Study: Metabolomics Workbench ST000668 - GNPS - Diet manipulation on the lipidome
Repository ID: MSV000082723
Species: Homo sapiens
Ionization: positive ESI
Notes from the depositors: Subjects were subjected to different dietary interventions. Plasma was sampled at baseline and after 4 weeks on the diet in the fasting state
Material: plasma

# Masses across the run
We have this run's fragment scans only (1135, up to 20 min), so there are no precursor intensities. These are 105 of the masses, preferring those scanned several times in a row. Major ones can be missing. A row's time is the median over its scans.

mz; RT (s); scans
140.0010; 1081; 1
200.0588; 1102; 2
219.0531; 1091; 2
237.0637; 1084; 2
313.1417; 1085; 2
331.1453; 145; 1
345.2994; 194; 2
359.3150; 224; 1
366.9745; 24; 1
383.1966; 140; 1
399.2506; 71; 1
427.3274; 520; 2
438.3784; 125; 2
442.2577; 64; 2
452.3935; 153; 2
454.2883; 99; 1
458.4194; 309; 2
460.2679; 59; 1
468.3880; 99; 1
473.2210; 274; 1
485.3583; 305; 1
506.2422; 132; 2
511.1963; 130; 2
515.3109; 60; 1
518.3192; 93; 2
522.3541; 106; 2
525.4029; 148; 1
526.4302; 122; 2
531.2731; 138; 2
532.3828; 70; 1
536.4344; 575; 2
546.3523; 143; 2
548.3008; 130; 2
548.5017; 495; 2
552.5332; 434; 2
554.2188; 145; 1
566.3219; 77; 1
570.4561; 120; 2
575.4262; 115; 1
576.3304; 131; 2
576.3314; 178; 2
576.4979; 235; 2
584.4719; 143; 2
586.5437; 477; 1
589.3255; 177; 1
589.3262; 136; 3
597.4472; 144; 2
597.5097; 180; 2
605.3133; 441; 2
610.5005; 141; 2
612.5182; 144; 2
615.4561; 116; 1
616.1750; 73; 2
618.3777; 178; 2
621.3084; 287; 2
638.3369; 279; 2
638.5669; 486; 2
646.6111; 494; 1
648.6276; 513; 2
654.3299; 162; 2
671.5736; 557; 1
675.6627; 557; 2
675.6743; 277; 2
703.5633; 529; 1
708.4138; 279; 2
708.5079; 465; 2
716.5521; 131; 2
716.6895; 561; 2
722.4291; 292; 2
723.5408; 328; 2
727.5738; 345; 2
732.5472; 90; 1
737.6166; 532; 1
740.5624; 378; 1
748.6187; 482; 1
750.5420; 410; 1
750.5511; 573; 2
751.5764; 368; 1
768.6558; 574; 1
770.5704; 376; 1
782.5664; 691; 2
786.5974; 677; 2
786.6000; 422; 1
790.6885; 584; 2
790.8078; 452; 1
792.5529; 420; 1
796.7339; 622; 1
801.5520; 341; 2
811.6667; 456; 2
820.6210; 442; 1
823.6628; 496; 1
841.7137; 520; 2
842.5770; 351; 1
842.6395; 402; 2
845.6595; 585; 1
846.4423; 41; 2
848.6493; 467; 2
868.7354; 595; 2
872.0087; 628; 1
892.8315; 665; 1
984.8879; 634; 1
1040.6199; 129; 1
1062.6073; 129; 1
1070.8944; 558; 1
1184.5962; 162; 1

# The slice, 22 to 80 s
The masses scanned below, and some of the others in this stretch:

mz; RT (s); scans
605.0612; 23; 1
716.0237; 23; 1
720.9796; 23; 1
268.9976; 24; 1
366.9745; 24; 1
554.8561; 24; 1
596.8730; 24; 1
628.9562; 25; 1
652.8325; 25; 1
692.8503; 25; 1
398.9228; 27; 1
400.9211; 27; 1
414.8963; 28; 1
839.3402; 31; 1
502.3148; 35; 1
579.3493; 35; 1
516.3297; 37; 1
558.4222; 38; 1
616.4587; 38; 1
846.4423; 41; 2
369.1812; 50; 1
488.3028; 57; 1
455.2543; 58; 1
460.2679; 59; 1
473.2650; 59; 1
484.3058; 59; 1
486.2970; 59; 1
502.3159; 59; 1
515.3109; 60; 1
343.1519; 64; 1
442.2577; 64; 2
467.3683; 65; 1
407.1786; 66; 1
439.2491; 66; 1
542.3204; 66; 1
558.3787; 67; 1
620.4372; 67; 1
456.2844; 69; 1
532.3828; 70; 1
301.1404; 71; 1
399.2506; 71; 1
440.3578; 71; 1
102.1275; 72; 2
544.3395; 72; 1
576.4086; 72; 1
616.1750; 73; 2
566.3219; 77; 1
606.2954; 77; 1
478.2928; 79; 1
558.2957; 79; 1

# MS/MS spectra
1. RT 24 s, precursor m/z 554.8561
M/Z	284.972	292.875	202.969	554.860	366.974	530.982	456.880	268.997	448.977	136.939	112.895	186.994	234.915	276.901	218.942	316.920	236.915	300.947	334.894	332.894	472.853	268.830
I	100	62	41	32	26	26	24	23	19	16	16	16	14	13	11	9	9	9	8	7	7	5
Likely inorganic or metal-containing ion.

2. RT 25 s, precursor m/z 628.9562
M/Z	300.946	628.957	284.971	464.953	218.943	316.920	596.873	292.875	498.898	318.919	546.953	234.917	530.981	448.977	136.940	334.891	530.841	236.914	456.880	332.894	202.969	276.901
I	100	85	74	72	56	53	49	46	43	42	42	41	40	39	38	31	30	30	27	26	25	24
Likely inorganic or metal-containing ion.

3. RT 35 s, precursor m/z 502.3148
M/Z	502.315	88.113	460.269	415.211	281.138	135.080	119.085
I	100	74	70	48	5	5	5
Losses from the precursor: C3H6 to 460.269. Small ions: 119.085 C9H11+.

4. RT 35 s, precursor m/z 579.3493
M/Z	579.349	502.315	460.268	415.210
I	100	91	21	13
Best ion formula, uncertain: C27H56KO10+. This ion alone may not settle the call.

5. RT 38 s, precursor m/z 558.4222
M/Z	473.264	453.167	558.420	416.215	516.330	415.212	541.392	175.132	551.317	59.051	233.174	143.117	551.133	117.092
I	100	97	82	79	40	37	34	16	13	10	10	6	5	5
Best ion formula, uncertain: C27H60NO10+. A better scan would help confirm this. Much of the strong signal is not assigned to this ion.

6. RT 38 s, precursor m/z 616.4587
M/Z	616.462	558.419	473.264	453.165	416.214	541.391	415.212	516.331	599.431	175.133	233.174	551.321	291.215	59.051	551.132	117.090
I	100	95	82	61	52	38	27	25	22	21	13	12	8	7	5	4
Losses from the precursor: NH3 to 599.431. Best ion formula, uncertain: C30H66NO11+.

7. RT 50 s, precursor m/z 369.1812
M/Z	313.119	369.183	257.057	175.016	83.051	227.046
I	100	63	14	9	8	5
Losses from the precursor: C4H8 to 313.119. Likely formula C21H24N2O4 ([M+H]+, ion C21H25N2O4+). A better scan would help confirm this.

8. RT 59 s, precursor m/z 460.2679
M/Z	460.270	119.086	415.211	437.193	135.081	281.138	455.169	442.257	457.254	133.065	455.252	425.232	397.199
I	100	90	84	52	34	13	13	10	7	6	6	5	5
Losses from the precursor: H2O to 442.257, C2H7N to 415.211. Small ions: 135.081 C9H11O+, 119.086 C9H11+.

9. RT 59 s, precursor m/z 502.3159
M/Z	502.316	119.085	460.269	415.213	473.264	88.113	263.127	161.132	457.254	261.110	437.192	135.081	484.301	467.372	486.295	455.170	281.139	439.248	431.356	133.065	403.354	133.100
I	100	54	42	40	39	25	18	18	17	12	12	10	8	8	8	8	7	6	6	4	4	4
Losses from the precursor: C3H6 to 460.269. Best ion formula, uncertain: C29H44NO6+.

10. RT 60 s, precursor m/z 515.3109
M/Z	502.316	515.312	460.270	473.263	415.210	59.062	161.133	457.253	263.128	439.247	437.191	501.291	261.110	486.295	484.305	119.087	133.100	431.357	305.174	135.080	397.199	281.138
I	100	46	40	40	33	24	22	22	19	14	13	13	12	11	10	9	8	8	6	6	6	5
Losses from the precursor: C3H6 to 473.263. Small ions: 161.133 C12H17+.

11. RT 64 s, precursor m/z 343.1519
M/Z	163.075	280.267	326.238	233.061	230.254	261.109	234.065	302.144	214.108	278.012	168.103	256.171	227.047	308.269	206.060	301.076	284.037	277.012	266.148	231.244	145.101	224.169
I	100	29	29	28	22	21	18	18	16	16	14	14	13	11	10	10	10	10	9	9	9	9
Best ion formula, uncertain: C20H23O5+. A better scan would help confirm this.

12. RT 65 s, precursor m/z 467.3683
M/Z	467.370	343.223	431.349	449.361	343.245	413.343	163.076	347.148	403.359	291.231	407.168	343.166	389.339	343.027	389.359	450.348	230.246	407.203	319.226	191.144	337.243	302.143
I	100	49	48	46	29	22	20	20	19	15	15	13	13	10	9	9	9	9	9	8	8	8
Losses from the precursor: 2 H2O to 431.349.

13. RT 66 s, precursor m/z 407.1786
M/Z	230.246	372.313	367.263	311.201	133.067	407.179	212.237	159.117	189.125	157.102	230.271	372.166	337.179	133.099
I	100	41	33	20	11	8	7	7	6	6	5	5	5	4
Small ions: 159.117 C12H15+, 157.102 C12H13+.

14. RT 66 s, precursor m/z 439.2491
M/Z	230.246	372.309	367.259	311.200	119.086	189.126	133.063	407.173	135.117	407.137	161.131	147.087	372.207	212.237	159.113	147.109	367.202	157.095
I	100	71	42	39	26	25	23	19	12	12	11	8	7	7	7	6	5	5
Small ions: 135.117 C10H15+, 119.086 C9H11+.

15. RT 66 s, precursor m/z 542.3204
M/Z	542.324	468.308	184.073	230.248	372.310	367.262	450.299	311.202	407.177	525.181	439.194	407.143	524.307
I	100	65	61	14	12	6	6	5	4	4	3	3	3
Level 3: LPC 20:5 | C28H48NO7P | [M+H]+.

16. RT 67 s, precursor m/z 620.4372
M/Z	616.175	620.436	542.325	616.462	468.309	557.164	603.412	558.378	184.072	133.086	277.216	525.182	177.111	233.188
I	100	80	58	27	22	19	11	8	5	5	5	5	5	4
Losses from the precursor: NH3 to 603.412. Best ion formula, uncertain: C32H62NO10+. A better scan would help confirm this. Much of the strong signal is not assigned to this ion.

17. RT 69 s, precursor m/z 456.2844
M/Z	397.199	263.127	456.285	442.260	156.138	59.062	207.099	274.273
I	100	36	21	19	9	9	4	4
Small ions: 156.138 C9H18NO+. Ranked ion formulas (unconfirmed): C26H38N3O4+, score 0.10.

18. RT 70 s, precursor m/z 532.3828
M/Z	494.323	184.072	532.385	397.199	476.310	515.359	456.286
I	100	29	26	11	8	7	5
Best ion formula, uncertain: C28H54NO8+. Much of the strong signal is not assigned to this ion.

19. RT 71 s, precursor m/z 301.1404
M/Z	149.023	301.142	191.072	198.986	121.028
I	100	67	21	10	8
Likely formula C16H22O4 ([M+Na]+, ion C16H22NaO4+). This ion alone may not settle the call.

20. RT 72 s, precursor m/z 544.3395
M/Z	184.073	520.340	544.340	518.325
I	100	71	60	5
Likely formula C28H50NO7P ([M+H]+, ion C28H51NO7P+).

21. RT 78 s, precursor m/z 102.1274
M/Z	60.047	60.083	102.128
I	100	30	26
Best ion formula, uncertain: C6H16N+. Much of the strong signal is not assigned to this ion.

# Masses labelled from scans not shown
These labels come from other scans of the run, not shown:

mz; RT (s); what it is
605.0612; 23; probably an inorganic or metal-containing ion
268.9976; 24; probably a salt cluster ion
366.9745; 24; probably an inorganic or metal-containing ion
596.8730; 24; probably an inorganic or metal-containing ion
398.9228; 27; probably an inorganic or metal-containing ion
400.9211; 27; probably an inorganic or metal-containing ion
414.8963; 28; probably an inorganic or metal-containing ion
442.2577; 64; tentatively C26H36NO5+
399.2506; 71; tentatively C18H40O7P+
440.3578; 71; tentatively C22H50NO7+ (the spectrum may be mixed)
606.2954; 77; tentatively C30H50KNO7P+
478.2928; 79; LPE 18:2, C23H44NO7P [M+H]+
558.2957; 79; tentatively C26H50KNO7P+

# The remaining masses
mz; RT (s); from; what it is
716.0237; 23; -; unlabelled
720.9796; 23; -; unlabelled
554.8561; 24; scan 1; probably an inorganic or metal-containing ion
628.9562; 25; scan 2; probably an inorganic or metal-containing ion
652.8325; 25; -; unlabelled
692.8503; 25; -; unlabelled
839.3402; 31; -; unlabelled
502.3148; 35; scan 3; unlabelled
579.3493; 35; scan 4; tentatively C27H56KO10+
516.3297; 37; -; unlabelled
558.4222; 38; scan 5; tentatively C27H60NO10+ (the spectrum may be mixed)
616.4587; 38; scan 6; tentatively C30H66NO11+
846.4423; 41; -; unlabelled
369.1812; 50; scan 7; probably C21H24N2O4 [M+H]+
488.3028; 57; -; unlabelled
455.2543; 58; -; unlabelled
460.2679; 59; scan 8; unlabelled
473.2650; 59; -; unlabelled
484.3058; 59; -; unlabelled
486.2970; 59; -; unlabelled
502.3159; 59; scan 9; tentatively C29H44NO6+
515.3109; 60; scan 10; unlabelled
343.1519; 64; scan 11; tentatively C20H23O5+
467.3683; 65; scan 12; unlabelled
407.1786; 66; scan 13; unlabelled
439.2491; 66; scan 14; unlabelled
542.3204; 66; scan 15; LPC 20:5, C28H48NO7P [M+H]+
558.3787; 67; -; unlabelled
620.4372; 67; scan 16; tentatively C32H62NO10+ (the spectrum may be mixed)
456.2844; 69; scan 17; unlabelled
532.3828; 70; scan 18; tentatively C28H54NO8+ (the spectrum may be mixed)
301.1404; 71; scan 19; probably C16H22O4 [M+Na]+
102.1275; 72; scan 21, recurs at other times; tentatively C6H16N+ (the spectrum may be mixed) (perhaps background, or a peak's tail)
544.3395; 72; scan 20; probably C28H50NO7P [M+H]+
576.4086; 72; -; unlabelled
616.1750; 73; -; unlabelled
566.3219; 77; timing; probably [M+Na]+ of the molecule that gives 544.3395 (C28H50NO7P)

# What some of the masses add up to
- At 72 s, 2 masses probably come from one molecule, C28H50NO7P: 544.3395 [M+H]+ and 566.3219 [M+Na]+.